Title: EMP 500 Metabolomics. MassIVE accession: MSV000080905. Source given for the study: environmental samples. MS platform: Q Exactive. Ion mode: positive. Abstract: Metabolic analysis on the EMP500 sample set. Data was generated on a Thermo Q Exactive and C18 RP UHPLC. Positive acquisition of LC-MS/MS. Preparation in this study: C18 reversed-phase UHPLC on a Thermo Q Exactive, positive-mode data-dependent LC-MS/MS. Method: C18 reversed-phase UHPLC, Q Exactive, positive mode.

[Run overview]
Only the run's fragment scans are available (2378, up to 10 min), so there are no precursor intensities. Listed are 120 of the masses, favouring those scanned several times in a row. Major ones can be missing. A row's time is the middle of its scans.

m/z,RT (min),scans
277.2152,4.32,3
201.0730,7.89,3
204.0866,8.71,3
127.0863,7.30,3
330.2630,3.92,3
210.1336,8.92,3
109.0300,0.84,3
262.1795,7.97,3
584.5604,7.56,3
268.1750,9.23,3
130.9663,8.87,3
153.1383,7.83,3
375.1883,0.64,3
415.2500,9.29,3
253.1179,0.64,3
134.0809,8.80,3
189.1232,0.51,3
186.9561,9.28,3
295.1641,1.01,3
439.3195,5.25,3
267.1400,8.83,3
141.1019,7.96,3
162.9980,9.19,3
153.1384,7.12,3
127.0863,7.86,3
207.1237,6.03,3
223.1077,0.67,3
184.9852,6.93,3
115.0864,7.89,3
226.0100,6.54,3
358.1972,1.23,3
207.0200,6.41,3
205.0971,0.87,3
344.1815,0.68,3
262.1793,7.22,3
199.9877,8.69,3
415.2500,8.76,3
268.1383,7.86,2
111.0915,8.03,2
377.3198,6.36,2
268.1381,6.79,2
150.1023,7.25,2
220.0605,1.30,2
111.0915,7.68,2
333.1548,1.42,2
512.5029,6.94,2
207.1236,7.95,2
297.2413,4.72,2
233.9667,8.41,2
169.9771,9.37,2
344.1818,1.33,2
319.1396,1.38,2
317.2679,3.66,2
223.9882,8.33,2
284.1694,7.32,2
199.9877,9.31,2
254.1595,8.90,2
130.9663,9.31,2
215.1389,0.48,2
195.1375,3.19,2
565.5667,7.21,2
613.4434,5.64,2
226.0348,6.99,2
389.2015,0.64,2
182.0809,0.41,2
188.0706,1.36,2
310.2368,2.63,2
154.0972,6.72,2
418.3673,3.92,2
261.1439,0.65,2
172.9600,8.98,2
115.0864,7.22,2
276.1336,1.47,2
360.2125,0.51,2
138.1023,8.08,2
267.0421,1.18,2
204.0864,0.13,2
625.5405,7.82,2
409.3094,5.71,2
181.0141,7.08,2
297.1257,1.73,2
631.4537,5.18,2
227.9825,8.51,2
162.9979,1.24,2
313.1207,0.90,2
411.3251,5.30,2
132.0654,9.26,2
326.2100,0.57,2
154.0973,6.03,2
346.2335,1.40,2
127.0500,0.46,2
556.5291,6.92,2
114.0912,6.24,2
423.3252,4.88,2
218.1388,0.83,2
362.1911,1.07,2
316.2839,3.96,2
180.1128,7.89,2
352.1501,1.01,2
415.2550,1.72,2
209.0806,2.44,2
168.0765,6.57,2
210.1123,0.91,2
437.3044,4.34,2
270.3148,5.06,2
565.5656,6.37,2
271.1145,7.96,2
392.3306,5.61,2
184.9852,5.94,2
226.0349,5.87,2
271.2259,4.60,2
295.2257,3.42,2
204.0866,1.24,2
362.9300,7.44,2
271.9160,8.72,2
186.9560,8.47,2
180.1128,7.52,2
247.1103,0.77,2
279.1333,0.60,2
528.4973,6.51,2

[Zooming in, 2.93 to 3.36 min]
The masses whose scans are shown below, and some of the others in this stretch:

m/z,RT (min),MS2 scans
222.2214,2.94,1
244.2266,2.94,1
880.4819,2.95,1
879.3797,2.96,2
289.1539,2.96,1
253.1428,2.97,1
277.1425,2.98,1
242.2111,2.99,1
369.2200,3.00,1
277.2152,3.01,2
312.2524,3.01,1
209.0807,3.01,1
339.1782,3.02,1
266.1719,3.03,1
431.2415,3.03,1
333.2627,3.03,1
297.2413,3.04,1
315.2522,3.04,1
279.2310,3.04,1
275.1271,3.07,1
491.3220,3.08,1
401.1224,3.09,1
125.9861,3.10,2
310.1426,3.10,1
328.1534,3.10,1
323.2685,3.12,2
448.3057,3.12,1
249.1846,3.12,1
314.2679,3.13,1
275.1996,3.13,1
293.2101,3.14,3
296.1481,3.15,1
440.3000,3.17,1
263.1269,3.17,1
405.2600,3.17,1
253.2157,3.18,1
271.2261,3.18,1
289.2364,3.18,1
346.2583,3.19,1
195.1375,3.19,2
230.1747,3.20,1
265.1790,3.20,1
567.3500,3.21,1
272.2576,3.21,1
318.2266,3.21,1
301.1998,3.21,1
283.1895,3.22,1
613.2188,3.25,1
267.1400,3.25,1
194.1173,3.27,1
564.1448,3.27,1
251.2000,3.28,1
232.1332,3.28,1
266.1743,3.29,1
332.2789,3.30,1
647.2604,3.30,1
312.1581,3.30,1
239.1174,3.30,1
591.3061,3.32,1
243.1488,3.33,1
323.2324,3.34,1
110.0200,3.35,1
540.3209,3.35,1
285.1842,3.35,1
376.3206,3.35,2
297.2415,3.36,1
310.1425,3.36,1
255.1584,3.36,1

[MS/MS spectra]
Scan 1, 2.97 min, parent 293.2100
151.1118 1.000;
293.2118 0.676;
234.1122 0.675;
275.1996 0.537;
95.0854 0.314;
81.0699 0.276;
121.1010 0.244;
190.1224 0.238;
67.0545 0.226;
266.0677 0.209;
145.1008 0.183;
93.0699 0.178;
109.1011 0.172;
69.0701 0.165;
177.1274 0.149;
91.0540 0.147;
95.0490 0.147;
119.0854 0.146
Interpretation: Composition C18H29O3+; not identified further. Confidence 1.00.
Annotated peaks: 293.2118 C18H29O3+ (precursor); 275.1996 C18H27O2+ (H2O lost); 177.1274 C12H17O+; 151.1118 C10H15O+; 145.1008 C11H13+; 121.1010 C9H13+; 119.0854 C9H11+; 109.1011 C8H13+; 95.0854 C7H11+; 95.0490 C6H7O+; 93.0699 C7H9+; 91.0540 C7H7+; 81.0699 C6H9+; 69.0701 C5H9+; 67.0545 C5H7+

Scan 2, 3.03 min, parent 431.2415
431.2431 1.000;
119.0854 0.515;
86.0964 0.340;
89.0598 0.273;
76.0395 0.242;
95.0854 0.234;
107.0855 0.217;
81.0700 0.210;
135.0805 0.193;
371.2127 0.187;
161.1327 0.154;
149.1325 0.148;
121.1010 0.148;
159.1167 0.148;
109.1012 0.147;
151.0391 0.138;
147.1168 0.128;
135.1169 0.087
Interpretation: Small ions: 161.1327 C12H17+, 159.1167 C12H15+, 149.1325 C11H17+, 147.1168 C11H15+, 135.1169 C10H15+, 121.1010 C9H13+, 119.0854 C9H11+, 109.1012 C8H13+, 107.0855 C8H11+, 95.0854 C7H11+, 89.0598 C4H9O2+, 86.0964 C5H12N+, 81.0700 C6H9+, 76.0395 C2H6NO2+. Commonly read as 89.0598 (polyethylene glycol unit), 86.0964 (leucine or isoleucine immonium), though other structures fit.

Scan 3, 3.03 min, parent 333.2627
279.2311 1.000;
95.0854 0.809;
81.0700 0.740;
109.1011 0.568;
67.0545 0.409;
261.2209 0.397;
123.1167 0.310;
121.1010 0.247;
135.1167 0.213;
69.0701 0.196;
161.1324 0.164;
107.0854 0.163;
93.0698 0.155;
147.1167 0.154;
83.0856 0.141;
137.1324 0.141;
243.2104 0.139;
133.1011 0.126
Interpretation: Ion C18H37O5+, likely [M+H]+ of C18H36O5; structure open. Confidence 0.97. Class: Fatty Acyls.
Annotated peaks: 279.2311 C18H31O2+ (3 H2O lost); 261.2209 C18H29O+; 243.2104 C18H27+; 161.1324 C12H17+; 147.1167 C11H15+; 137.1324 C10H17+; 135.1167 C10H15+; 133.1011 C10H13+; 123.1167 C9H15+; 121.1010 C9H13+; 109.1011 C8H13+; 107.0854 C8H11+; 95.0854 C7H11+; 93.0698 C7H9+; 83.0856 C6H11+; 81.0700 C6H9+; 69.0701 C5H9+; 67.0545 C5H7+
Candidates for C18H36O5 [M+H]+, with the chance of each: CCCCCC(O)C(O)CC(O)CCCCCCCCC(=O)O (in silico) 0.05; 9,10,13-trihydroxystearic acid, CCCCCC(O)CCC(O)C(O)CCCCCCCC(=O)O 0.04; 9,12,13-trihydroxyoctadecanoic acid, CCCCCC(O)C(O)CCC(O)CCCCCCCC(=O)O (in silico) 0.03; something else 0.88

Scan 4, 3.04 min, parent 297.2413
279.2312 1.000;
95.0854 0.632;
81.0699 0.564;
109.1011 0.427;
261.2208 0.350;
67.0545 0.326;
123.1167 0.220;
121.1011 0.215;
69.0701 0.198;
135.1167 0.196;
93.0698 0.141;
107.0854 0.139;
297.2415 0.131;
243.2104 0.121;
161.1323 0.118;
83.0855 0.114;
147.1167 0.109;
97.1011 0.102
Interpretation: Elutes with scan 3, and the two masses fit one molecule, C18H36O5, as [M+H]+ there and [M+H-2H2O]+ here. The ion is then C18H33O3+.
Annotated peaks: 297.2415 C18H33O3+ (precursor); 279.2312 C18H31O2+ (H2O lost); 261.2208 C18H29O+ (2 H2O lost); 243.2104 C18H27+ (3 H2O lost); 161.1323 C12H17+; 147.1167 C11H15+; 135.1167 C10H15+; 123.1167 C9H15+; 121.1011 C9H13+; 109.1011 C8H13+; 107.0854 C8H11+; 97.1011 C7H13+; 95.0854 C7H11+; 93.0698 C7H9+; 83.0855 C6H11+; 81.0699 C6H9+; 69.0701 C5H9+; 67.0545 C5H7+

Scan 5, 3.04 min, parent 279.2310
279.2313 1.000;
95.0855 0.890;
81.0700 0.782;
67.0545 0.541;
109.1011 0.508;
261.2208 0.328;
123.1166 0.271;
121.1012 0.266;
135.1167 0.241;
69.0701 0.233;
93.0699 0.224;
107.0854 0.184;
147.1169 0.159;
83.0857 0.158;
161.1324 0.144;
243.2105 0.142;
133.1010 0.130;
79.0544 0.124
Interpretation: Composition C18H31O2+; not identified further. Confidence 1.00. Class: Fatty Acyls.
Annotated peaks: 279.2313 C18H31O2+ (precursor); 261.2208 C18H29O+ (H2O lost); 243.2105 C18H27+ (2 H2O lost); 161.1324 C12H17+; 147.1169 C11H15+; 135.1167 C10H15+; 133.1010 C10H13+; 123.1166 C9H15+; 121.1012 C9H13+; 109.1011 C8H13+; 107.0854 C8H11+; 95.0855 C7H11+; 93.0699 C7H9+; 83.0857 C6H11+; 81.0700 C6H9+; 79.0544 C6H7+; 69.0701 C5H9+; 67.0545 C5H7+

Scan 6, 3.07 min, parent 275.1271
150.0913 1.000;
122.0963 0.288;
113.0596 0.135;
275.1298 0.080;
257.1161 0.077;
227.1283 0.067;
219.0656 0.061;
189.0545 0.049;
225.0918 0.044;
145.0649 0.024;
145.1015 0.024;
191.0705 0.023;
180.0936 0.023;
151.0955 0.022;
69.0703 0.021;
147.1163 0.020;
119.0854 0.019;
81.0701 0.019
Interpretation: Tentative composition C16H19O4+. This scan alone may not settle the call. Much of the strong signal is not assigned to this ion.

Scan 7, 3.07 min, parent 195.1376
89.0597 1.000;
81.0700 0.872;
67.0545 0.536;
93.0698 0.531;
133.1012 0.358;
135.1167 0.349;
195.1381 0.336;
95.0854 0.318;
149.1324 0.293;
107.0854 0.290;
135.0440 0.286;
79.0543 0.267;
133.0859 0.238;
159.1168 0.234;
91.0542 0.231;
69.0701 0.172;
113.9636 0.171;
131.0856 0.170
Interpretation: Composition C12H19O2+; not identified further. Confidence 1.00.
Annotated peaks: 195.1381 C12H19O2+ (precursor); 159.1168 C12H15+ (2 H2O lost); 149.1324 C11H17+ (CH2O2 lost); 135.1167 C10H15+ (C2H4O2 lost); 133.1012 C10H13+ (C2H6O2 lost); 131.0856 C10H11+; 107.0854 C8H11+ (C4H8O2 lost); 95.0854 C7H11+; 93.0698 C7H9+; 91.0542 C7H7+; 81.0700 C6H9+; 79.0543 C6H7+; 69.0701 C5H9+; 67.0545 C5H7+

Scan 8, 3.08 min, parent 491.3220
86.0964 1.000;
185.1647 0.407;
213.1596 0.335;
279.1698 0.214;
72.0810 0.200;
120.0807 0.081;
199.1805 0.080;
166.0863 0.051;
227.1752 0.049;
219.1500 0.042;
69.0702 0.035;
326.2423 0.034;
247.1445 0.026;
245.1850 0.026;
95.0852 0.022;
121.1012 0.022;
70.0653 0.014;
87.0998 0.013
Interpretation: Tentatively CC(C)CC(N)C(=O)NC(CC(C)C)C(=O)NC(C(=O)NC(Cc1ccccc1)C(=O)O)C(C)C or a related isomer (C26H42N4O5, [M+H]+). Confidence 0.53. Class: Polypeptides.
Annotated peaks: 279.1698 C15H23N2O3+; 227.1752 C12H23N2O2+; 219.1500 C13H19N2O+; 213.1596 C11H21N2O2+; 199.1805 C11H23N2O+; 185.1647 C10H21N2O+; 166.0863 C9H12NO2+; 120.0807 C8H10N+; 86.0964 C5H12N+; 72.0810 C4H10N+

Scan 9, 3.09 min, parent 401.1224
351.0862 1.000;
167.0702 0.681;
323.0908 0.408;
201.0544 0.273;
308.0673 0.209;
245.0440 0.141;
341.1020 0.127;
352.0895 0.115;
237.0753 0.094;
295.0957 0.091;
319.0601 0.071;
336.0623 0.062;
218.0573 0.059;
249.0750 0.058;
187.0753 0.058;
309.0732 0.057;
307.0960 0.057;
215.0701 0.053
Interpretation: Ion C21H21O8+, likely [M+H]+ of C21H20O8; structure open. Confidence 0.92.
Annotated peaks: 351.0862 C20H15O6+; 341.1020 C19H17O6+ (C2H4O2 lost); 323.0908 C19H15O5+ (C2H6O3 lost); 319.0601 C19H11O5+; 308.0673 C18H12O5+•; 307.0960 C19H15O4+ (C2H6O4 lost); 295.0957 C18H15O4+; 249.0750 C13H13O5+; 245.0440 C13H9O5+; 237.0753 C12H13O5+; 215.0701 C13H11O3+; 201.0544 C12H9O3+; 187.0753 C12H11O2+; 167.0702 C9H11O3+
Candidates for C21H20O8 [M+H]+, with the chance of each: COC(=O)C1C(C(=O)O)=Cc2cc(OC)c(O)cc2C1c1ccc(O)c(OC)c1 0.18; COC(=O)C(=Cc1ccc(O)c(OC)c1)C(=Cc1ccc(O)c(OC)c1)C(=O)O 0.17; COC(=O)C1C(=Cc2ccc(O)c(OC)c2)C(=O)OC1c1ccc(O)c(OC)c1 0.15; something else 0.50

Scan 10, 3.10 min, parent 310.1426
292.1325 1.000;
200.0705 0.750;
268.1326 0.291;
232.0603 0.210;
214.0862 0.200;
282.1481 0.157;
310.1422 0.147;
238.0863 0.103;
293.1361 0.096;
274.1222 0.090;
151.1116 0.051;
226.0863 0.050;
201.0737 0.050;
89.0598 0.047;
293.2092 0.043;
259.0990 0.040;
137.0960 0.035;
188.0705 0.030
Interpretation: Composition C19H20NO3+; not identified further. Confidence 1.00. Class: Pyridines and derivatives.
Annotated peaks: 310.1422 C19H20NO3+ (precursor); 292.1325 C19H18NO2+ (H2O lost); 282.1481 C18H20NO2+ (CO lost); 274.1222 C19H16NO+ (2 H2O lost); 268.1326 C17H18NO2+ (C2H2O lost); 238.0863 C15H12NO2+ (C4H8O lost); 226.0863 C14H12NO2+ (C5H8O lost); 214.0862 C13H12NO2+ (C6H8O lost); 200.0705 C12H10NO2+; 151.1116 C10H15O+

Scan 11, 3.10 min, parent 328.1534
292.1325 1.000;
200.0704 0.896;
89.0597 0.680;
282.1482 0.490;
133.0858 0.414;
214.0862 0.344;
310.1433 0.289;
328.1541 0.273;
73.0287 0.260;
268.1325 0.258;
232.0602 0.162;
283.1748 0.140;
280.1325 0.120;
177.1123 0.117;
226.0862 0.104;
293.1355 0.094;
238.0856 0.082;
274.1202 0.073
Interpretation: Ion C19H22NO4+, likely [M+H]+ of C19H21NO4; structure open. Confidence 0.98.
Annotated peaks: 328.1541 C19H22NO4+ (precursor); 310.1433 C19H20NO3+ (H2O lost); 292.1325 C19H18NO2+ (2 H2O lost); 282.1482 C18H20NO2+ (CH2O2 lost); 280.1325 C18H18NO2+ (CH4O2 lost); 268.1325 C17H18NO2+ (C2H4O2 lost); 238.0856 C15H12NO2+ (C4H10O2 lost); 232.0602 C12H10NO4+ (C7H12 lost); 226.0862 C14H12NO2+; 214.0862 C13H12NO2+; 200.0704 C12H10NO2+; 73.0287 C3H5O2+
Candidates for C19H21NO4 [M+H]+, with the chance of each: Citridone H, CC=C(C)C1Oc2[nH]cc(-c3ccccc3)c(=O)c2C(O)C1(C)O 0.24; CC(=CCO)C1Oc2[nH]cc(-c3ccccc3)c(=O)c2C1(C)CO 0.12; CC(=CC1(C)c2c(O)ncc(-c3ccccc3)c2OC1O)C(C)O 0.06; something else 0.58

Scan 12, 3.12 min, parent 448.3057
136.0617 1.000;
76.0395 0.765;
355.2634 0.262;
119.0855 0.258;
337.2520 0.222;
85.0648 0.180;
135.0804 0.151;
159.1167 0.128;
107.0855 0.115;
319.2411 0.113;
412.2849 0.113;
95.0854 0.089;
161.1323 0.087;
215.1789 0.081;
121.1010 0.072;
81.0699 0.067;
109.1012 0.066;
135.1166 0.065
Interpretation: Ion C26H42NO5+, likely [M+H]+ of C26H41NO5; structure open. Confidence 0.92. Class: Steroids and steroid derivatives.
Annotated peaks: 412.2849 C26H38NO3+ (2 H2O lost); 355.2634 C24H35O2+ (C2H7NO3 lost); 337.2520 C24H33O+; 319.2411 C24H31+; 215.1789 C16H23+; 161.1323 C12H17+; 159.1167 C12H15+; 135.1166 C10H15+; 135.0804 C9H11O+; 121.1010 C9H13+; 119.0855 C9H11+; 109.1012 C8H13+; 107.0855 C8H11+; 95.0854 C7H11+; 85.0648 C5H9O+; 81.0699 C6H9+; 76.0395 C2H6NO2+
Candidates for C26H41NO5 [M+H]+, with the chance of each: 7-oxo-glycolithocholate, CC(CCC(=O)NCC(=O)O)C1CCC2C3C(=O)CC4CC(O)CCC4(C)C3CCC12C 0.18; CC(CCC(=O)NCC(=O)O)C1CCC2C3CC(=O)C4CC(O)CCC4(C)C3CCC12C (in silico) 0.03; something else 0.79

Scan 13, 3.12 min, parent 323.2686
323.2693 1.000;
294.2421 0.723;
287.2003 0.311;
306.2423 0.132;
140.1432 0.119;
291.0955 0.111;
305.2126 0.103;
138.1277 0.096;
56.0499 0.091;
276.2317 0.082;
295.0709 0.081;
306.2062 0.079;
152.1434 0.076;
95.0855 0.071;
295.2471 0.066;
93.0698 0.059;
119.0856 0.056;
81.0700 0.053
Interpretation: Tentative composition C19H35N2O2+. Confidence 0.77.
Annotated peaks: 323.2693 C19H35N2O2+ (precursor); 306.2423 C19H32NO2+ (NH3 lost); 294.2421 C18H32NO2+ (CH3N lost); 276.2317 C18H30NO+ (CH5NO lost); 152.1434 C10H18N+; 140.1432 C9H18N+; 138.1277 C9H16N+; 119.0856 C9H11+; 95.0855 C7H11+; 93.0698 C7H9+; 81.0700 C6H9+; 56.0499 C3H6N+

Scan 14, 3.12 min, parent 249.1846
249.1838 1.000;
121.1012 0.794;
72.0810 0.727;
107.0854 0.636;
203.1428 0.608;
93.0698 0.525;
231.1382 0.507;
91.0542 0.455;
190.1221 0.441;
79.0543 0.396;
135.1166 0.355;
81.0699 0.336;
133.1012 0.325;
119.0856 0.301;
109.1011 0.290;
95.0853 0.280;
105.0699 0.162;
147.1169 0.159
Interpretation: Composition C16H25O2+; not identified further. Confidence 1.00.
Annotated peaks: 249.1838 C16H25O2+ (precursor); 203.1428 C14H19O+ (C2H6O lost); 147.1169 C11H15+; 135.1166 C10H15+; 133.1012 C10H13+; 121.1012 C9H13+; 119.0856 C9H11+; 109.1011 C8H13+; 107.0854 C8H11+; 105.0699 C8H9+; 95.0853 C7H11+; 93.0698 C7H9+; 91.0542 C7H7+; 81.0699 C6H9+; 79.0543 C6H7+

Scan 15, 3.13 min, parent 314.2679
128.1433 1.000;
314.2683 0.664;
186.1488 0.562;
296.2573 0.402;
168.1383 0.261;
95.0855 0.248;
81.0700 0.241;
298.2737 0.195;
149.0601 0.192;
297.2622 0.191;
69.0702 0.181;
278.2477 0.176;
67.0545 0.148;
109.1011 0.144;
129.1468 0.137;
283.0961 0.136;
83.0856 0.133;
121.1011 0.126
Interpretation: Composition C18H36NO3+; not identified further. Confidence 1.00.
Annotated peaks: 314.2683 C18H36NO3+ (precursor); 296.2573 C18H34NO2+ (H2O lost); 278.2477 C18H32NO+ (2 H2O lost); 186.1488 C10H20NO2+; 168.1383 C10H18NO+; 128.1433 C8H18N+; 121.1011 C9H13+; 109.1011 C8H13+; 95.0855 C7H11+; 83.0856 C6H11+; 81.0700 C6H9+; 69.0702 C5H9+; 67.0545 C5H7+

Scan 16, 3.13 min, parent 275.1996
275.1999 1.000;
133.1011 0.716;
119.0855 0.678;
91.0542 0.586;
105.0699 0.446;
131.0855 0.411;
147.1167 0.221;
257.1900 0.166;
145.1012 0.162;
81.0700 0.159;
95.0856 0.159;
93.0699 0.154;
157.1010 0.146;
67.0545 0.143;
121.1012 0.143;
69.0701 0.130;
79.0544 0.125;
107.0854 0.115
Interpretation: Composition C18H27O2+; not identified further. Confidence 1.00. Class: Fatty Acyls.
Annotated peaks: 275.1999 C18H27O2+ (precursor); 257.1900 C18H25O+ (H2O lost); 157.1010 C12H13+; 147.1167 C11H15+; 145.1012 C11H13+; 133.1011 C10H13+; 131.0855 C10H11+; 121.1012 C9H13+; 119.0855 C9H11+; 107.0854 C8H11+; 105.0699 C8H9+; 95.0856 C7H11+; 93.0699 C7H9+; 91.0542 C7H7+; 81.0700 C6H9+; 79.0544 C6H7+; 69.0701 C5H9+; 67.0545 C5H7+

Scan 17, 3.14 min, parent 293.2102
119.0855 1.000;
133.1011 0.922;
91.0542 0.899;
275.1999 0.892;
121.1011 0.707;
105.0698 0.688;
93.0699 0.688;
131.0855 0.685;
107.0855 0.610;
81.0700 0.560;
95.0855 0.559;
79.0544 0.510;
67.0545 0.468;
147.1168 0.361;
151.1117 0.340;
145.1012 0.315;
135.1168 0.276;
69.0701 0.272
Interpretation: Composition C18H29O3+; not identified further. Confidence 1.00. Class: Fatty Acyls.
Annotated peaks: 275.1999 C18H27O2+ (H2O lost); 151.1117 C10H15O+; 147.1168 C11H15+; 145.1012 C11H13+; 135.1168 C10H15+; 133.1011 C10H13+; 131.0855 C10H11+; 121.1011 C9H13+; 119.0855 C9H11+; 107.0855 C8H11+; 105.0698 C8H9+; 95.0855 C7H11+; 93.0699 C7H9+; 91.0542 C7H7+; 81.0700 C6H9+; 79.0544 C6H7+; 69.0701 C5H9+; 67.0545 C5H7+

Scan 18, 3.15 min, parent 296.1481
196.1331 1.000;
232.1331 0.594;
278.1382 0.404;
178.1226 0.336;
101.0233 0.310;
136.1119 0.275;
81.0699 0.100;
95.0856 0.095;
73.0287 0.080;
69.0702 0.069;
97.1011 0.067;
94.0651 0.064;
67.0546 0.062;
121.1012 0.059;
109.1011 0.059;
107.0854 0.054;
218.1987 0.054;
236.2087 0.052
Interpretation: Ion C15H22NO5+, likely [M+H]+ of C15H21NO5; structure open. Confidence 0.99.
Annotated peaks: 278.1382 C15H20NO4+ (H2O lost); 232.1331 C14H18NO2+ (CH2O2 + H2O lost); 196.1331 C11H18NO2+; 178.1226 C11H16NO+; 136.1119 C9H14N+; 121.1012 C9H13+; 109.1011 C8H13+; 107.0854 C8H11+; 101.0233 C4H5O3+; 97.1011 C7H13+; 95.0856 C7H11+; 94.0651 C6H8N+; 81.0699 C6H9+; 73.0287 C3H5O2+; 69.0702 C5H9+; 67.0546 C5H7+

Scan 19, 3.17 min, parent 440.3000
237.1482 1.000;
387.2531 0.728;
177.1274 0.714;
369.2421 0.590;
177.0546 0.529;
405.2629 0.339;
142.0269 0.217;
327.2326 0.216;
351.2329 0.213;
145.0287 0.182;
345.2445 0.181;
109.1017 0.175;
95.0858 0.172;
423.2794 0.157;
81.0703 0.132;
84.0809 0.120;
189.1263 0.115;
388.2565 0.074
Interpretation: Tentative composition C24H42NO6+. This ion alone may not settle the call. Confidence 0.57.
Annotated peaks: 405.2629 C24H37O5+ (H2O + NH3 lost); 387.2531 C24H35O4+ (2 H2O + NH3 lost); 369.2421 C24H33O3+; 351.2329 C24H31O2+; 327.2326 C22H31O2+; 237.1482 C14H21O3+; 189.1263 C13H17O+; 177.1274 C12H17O+; 177.0546 C10H9O3+; 145.0287 C9H5O2+; 142.0269 C6H6O4+•; 109.1017 C8H13+; 95.0858 C7H11+; 84.0809 C5H10N+; 81.0703 C6H9+

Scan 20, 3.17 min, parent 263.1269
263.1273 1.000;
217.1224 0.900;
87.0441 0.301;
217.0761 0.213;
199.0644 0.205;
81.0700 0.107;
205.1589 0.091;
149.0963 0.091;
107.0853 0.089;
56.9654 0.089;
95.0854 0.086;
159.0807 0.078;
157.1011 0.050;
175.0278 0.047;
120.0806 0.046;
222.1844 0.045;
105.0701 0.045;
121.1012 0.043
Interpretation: Composition C15H19O4+; not identified further. Confidence 1.00.
Annotated peaks: 263.1273 C15H19O4+ (precursor); 217.1224 C14H17O2+ (CH2O2 lost); 159.0807 C11H11O+; 157.1011 C12H13+; 149.0963 C10H13O+; 121.1012 C9H13+; 107.0853 C8H11+; 105.0701 C8H9+; 95.0854 C7H11+; 87.0441 C4H7O2+; 81.0700 C6H9+

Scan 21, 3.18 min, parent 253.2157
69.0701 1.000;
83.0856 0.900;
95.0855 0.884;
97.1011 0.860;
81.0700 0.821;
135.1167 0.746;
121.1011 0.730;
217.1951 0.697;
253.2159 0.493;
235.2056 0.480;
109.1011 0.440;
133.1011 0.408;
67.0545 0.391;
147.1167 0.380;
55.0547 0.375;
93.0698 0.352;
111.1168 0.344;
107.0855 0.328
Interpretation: Composition C16H29O2+; not identified further. Confidence 1.00. Class: Fatty Acyls.
Annotated peaks: 253.2159 C16H29O2+ (precursor); 235.2056 C16H27O+ (H2O lost); 217.1951 C16H25+ (2 H2O lost); 135.1167 C10H15+; 133.1011 C10H13+; 121.1011 C9H13+; 111.1168 C8H15+; 109.1011 C8H13+; 107.0855 C8H11+; 97.1011 C7H13+; 95.0855 C7H11+; 93.0698 C7H9+; 83.0856 C6H11+; 81.0700 C6H9+; 69.0701 C5H9+; 67.0545 C5H7+; 55.0547 C4H7+

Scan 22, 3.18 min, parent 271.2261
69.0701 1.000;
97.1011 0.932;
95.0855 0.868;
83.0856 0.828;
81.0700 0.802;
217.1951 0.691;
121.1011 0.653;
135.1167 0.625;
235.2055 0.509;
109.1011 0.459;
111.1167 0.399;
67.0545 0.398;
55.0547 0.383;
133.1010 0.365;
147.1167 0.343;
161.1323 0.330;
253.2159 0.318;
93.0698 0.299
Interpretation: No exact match. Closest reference: FA 16:1 ([M+H]+ 255.2319), shifted by +15.9949 (+O). Ion C16H31O3+, neutral C16H30O3. Probably an extra oxygen (hydroxylated or oxidized form); the site is not known. The link is tentative.
Annotated peaks: 253.2159 C16H29O2+ (H2O lost); 235.2055 C16H27O+ (2 H2O lost); 135.1167 C10H15+; 121.1011 C9H13+; 111.1167 C8H15+; 109.1011 C8H13+; 97.1011 C7H13+; 95.0855 C7H11+; 93.0698 C7H9+; 83.0856 C6H11+; 81.0700 C6H9+; 69.0701 C5H9+; 67.0545 C5H7+; 55.0547 C4H7+

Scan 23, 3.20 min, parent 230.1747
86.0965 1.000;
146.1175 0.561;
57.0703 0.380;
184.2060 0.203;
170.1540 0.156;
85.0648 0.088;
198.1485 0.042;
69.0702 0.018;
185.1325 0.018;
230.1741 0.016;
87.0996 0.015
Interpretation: Ion C12H24NO3+, likely [M+H]+ of C12H23NO3; structure open. Confidence 0.95. Class: Carboxylic acids and derivatives.
Annotated peaks: 230.1741 C12H24NO3+ (precursor); 198.1485 C11H20NO2+ (CH4O lost); 170.1540 C10H20NO+ (C2H4O2 lost); 146.1175 C7H16NO2+ (C5H8O lost); 86.0965 C5H12N+; 85.0648 C5H9O+; 57.0703 C4H9+

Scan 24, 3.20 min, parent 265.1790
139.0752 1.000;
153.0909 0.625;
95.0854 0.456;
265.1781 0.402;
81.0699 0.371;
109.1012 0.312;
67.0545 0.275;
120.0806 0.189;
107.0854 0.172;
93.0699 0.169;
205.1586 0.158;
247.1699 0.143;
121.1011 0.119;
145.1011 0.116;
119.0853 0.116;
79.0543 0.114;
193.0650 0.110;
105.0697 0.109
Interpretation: Level 4: C16H25O3+.
Annotated peaks: 265.1781 C16H25O3+ (precursor); 247.1699 C16H23O2+ (H2O lost); 205.1586 C14H21O+ (C2H4O2 lost); 153.0909 C9H13O2+; 145.1011 C11H13+; 139.0752 C8H11O2+; 121.1011 C9H13+; 119.0853 C9H11+; 109.1012 C8H13+; 107.0854 C8H11+; 105.0697 C8H9+; 95.0854 C7H11+; 93.0699 C7H9+; 81.0699 C6H9+; 79.0543 C6H7+; 67.0545 C5H7+

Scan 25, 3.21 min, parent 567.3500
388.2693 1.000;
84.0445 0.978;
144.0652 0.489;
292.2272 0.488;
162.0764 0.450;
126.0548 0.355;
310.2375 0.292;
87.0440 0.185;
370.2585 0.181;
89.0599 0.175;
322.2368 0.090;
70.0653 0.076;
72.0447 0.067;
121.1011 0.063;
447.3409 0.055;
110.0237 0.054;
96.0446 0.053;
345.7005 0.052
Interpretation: Ion C26H51N2O11+, likely [M+H]+ of C26H50N2O11; structure open. Confidence 0.90.
Annotated peaks: 447.3409 C23H47N2O6+; 388.2693 C20H38NO6+; 370.2585 C20H36NO5+; 310.2375 C18H32NO3+; 292.2272 C18H30NO2+; 162.0764 C6H12NO4+; 144.0652 C6H10NO3+; 126.0548 C6H8NO2+; 121.1011 C9H13+; 110.0237 C5H4NO2+; 96.0446 C5H6NO+; 89.0599 C4H9O2+; 87.0440 C4H7O2+; 84.0445 C4H6NO+; 72.0447 C3H6NO+; 70.0653 C4H8N+
Candidates for C26H50N2O11 [M+H]+, with the chance of each: CCCCCCCCCCCC(O)CC(=O)NC1C(O)OC(CO)C(OC2OC(CO)C(O)C(O)C2N)C1O 0.18; something else 0.82

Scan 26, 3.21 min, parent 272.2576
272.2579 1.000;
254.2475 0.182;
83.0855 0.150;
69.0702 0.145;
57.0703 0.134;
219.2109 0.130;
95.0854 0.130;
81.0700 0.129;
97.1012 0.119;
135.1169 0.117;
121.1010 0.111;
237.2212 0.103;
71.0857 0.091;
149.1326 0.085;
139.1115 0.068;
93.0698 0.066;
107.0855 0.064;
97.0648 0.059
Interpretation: Composition C16H34NO2+; not identified further. Confidence 1.00.
Annotated peaks: 272.2579 C16H34NO2+ (precursor); 254.2475 C16H32NO+ (H2O lost); 237.2212 C16H29O+ (H2O + NH3 lost); 219.2109 C16H27+ (2 H2O + NH3 lost); 149.1326 C11H17+; 139.1115 C9H15O+; 135.1169 C10H15+; 121.1010 C9H13+; 107.0855 C8H11+; 97.1012 C7H13+; 97.0648 C6H9O+; 95.0854 C7H11+; 93.0698 C7H9+; 83.0855 C6H11+; 81.0700 C6H9+; 71.0857 C5H11+; 69.0702 C5H9+; 57.0703 C4H9+

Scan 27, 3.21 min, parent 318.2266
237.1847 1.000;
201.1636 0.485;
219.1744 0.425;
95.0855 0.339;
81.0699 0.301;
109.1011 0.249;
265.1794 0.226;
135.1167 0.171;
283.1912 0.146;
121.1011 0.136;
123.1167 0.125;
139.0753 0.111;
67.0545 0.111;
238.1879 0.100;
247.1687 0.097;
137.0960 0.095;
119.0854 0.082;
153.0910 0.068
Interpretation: Ion C16H32NO5+, likely [M+NH4]+ of C16H28O5; structure open. Confidence 0.99.
Annotated peaks: 283.1912 C16H27O4+ (H2O + NH3 lost); 265.1794 C16H25O3+ (2 H2O + NH3 lost); 247.1687 C16H23O2+; 237.1847 C15H25O2+; 219.1744 C15H23O+; 201.1636 C15H21+; 153.0910 C9H13O2+; 139.0753 C8H11O2+; 137.0960 C9H13O+; 135.1167 C10H15+; 123.1167 C9H15+; 121.1011 C9H13+; 119.0854 C9H11+; 109.1011 C8H13+; 95.0855 C7H11+; 81.0699 C6H9+; 67.0545 C5H7+

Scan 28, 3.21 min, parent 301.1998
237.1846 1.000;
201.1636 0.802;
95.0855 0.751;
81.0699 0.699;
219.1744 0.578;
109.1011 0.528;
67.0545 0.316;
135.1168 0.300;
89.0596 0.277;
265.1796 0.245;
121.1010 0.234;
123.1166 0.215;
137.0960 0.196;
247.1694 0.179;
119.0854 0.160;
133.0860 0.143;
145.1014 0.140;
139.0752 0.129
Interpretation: Comes out with scan 27, and together they fit one molecule, C16H28O5, as [M+NH4]+ there and [M+H]+ here. So this ion is probably C16H29O5+.
Annotated peaks: 265.1796 C16H25O3+ (2 H2O lost); 247.1694 C16H23O2+ (3 H2O lost); 237.1846 C15H25O2+ (CH2O2 + H2O lost); 219.1744 C15H23O+; 201.1636 C15H21+; 145.1014 C11H13+; 137.0960 C9H13O+; 135.1168 C10H15+; 123.1166 C9H15+; 121.1010 C9H13+; 119.0854 C9H11+; 109.1011 C8H13+; 95.0855 C7H11+; 81.0699 C6H9+; 67.0545 C5H7+

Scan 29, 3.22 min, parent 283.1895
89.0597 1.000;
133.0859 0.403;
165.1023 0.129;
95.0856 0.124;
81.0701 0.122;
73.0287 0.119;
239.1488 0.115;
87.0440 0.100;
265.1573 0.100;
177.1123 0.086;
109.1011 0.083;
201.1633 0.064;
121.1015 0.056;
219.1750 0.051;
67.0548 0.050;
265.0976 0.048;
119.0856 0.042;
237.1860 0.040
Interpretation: Composition C16H27O4+; not identified further. Confidence 0.93.
Annotated peaks: 237.1860 C15H25O2+ (CH2O2 lost); 219.1750 C15H23O+ (CH2O2 + H2O lost); 201.1633 C15H21+; 121.1015 C9H13+; 119.0856 C9H11+; 109.1011 C8H13+; 95.0856 C7H11+; 87.0440 C4H7O2+; 81.0701 C6H9+; 73.0287 C3H5O2+; 67.0548 C5H7+

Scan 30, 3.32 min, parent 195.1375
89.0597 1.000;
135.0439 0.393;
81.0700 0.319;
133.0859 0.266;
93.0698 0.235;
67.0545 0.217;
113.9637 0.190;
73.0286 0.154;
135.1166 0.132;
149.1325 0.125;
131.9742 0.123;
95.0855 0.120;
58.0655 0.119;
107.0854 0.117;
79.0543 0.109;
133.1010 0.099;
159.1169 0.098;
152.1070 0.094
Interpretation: Composition C12H19O2+; not identified further. Confidence 1.00.
Annotated peaks: 159.1169 C12H15+ (2 H2O lost); 149.1325 C11H17+ (CH2O2 lost); 135.1166 C10H15+ (C2H4O2 lost); 133.1010 C10H13+ (C2H6O2 lost); 107.0854 C8H11+ (C4H8O2 lost); 95.0855 C7H11+; 93.0698 C7H9+; 81.0700 C6H9+; 79.0543 C6H7+; 73.0286 C3H5O2+; 67.0545 C5H7+

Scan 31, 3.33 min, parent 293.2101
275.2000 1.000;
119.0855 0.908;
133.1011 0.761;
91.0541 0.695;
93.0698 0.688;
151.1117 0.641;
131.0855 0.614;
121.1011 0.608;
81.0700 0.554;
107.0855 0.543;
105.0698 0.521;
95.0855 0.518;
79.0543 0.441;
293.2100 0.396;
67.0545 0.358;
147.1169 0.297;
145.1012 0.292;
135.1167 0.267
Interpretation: Composition C18H29O3+; not identified further. Confidence 1.00. Class: Fatty Acyls.
Annotated peaks: 293.2100 C18H29O3+ (precursor); 275.2000 C18H27O2+ (H2O lost); 151.1117 C10H15O+; 147.1169 C11H15+; 145.1012 C11H13+; 135.1167 C10H15+; 133.1011 C10H13+; 131.0855 C10H11+; 121.1011 C9H13+; 119.0855 C9H11+; 107.0855 C8H11+; 105.0698 C8H9+; 95.0855 C7H11+; 93.0698 C7H9+; 91.0541 C7H7+; 81.0700 C6H9+; 79.0543 C6H7+; 67.0545 C5H7+

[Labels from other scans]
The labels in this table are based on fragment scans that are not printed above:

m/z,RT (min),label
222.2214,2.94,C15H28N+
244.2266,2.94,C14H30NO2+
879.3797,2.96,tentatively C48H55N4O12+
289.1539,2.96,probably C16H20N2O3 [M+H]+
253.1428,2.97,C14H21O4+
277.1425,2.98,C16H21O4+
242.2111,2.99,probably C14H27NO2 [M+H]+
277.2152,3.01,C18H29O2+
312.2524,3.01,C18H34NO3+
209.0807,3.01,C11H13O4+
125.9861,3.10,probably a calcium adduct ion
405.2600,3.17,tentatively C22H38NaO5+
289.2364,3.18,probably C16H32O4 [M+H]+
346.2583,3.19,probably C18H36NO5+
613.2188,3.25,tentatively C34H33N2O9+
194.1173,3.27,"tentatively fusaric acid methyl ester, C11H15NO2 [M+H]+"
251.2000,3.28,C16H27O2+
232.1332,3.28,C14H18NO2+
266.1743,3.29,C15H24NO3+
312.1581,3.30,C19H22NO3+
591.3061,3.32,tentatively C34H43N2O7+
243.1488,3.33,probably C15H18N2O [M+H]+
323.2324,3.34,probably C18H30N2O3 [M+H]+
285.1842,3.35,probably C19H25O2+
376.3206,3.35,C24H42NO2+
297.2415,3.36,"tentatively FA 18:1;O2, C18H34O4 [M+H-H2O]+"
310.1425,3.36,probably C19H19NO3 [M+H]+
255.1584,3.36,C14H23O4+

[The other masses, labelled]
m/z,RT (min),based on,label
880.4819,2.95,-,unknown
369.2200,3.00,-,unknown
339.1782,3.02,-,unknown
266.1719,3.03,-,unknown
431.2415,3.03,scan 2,unknown
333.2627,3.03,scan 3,probably C18H36O5 [M+H]+
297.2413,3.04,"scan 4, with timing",probably [M+H-2H2O]+ of the molecule that gives 333.2627 (C18H36O5)
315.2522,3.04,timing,probably [M+H-H2O]+ of the molecule that gives 333.2627 (C18H36O5)
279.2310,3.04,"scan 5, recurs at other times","C18H31O2+ (perhaps background, or a peak's tail)"
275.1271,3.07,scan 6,tentatively C16H19O4+ (the spectrum may be mixed)
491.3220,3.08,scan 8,"tentatively CC(C)CC(N)C(=O)NC(CC(C)C)C(=O)NC(C(=O)NC(Cc1ccccc1)C(=O)O)C(C)C or an isomer, C26H42N4O5 [M+H]+"
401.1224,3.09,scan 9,probably C21H20O8 [M+H]+
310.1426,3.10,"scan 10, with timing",probably [M+H-H2O]+ of the molecule that gives 328.1534 (C19H21NO4)
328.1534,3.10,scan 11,probably C19H21NO4 [M+H]+
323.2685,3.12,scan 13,tentatively C19H35N2O2+
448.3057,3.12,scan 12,probably C26H41NO5 [M+H]+
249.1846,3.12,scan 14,C16H25O2+
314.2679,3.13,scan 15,C18H36NO3+
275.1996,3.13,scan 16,C18H27O2+
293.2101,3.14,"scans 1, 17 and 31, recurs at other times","C18H29O3+ (perhaps background, or a peak's tail)"
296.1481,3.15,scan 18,probably C15H21NO5 [M+H]+
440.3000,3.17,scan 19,tentatively C24H42NO6+
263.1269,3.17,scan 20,C15H19O4+
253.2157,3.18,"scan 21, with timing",probably [M+H-2H2O]+ of the molecule that gives 289.2364 (C16H32O4)
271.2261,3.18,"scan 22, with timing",probably [M+H-H2O]+ of the molecule that gives 289.2364 (C16H32O4)
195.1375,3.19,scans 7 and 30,C12H19O2+
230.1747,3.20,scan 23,probably C12H23NO3 [M+H]+
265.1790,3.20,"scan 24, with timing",probably [M+H-2H2O]+ of the molecule that gives 301.1998 (C16H28O5)
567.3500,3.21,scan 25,probably C26H50N2O11 [M+H]+
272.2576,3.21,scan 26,C16H34NO2+
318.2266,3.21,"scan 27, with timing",probably [M+NH4]+ of the molecule that gives 301.1998 (C16H28O5)
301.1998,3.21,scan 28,probably C16H28O5 [M+H]+
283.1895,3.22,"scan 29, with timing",probably [M+H-H2O]+ of the molecule that gives 301.1998 (C16H28O5)
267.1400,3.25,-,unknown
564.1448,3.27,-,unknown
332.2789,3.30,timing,probably [M+NH4]+ of the molecule that gives 297.2415 (tentatively FA 18:1;O2)
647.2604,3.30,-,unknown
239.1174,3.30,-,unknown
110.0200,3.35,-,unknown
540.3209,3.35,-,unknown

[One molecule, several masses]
- At 3.03 min, 3 masses probably come from one molecule, C18H36O5: 333.2627 [M+H]+, 315.2522 [M+H-H2O]+ and 297.2413 [M+H-2H2O]+.
- At 3.10 min, 2 masses probably come from one molecule, C19H21NO4: 328.1534 [M+H]+ and 310.1426 [M+H-H2O]+.
- At 3.18 min, 3 masses probably come from one molecule, C16H32O4: 289.2364 [M+H]+, 271.2261 [M+H-H2O]+ and 253.2157 [M+H-2H2O]+.
- At 3.21 min, 4 masses probably come from one molecule, C16H28O5: 301.1998 [M+H]+, 318.2266 [M+NH4]+, 283.1895 [M+H-H2O]+ and 265.1790 [M+H-2H2O]+.
- At 3.36 min, 2 masses probably come from one molecule, tentatively FA 18:1;O2 (C18H34O4): 297.2415 [M+H-H2O]+ and 332.2789 [M+NH4]+.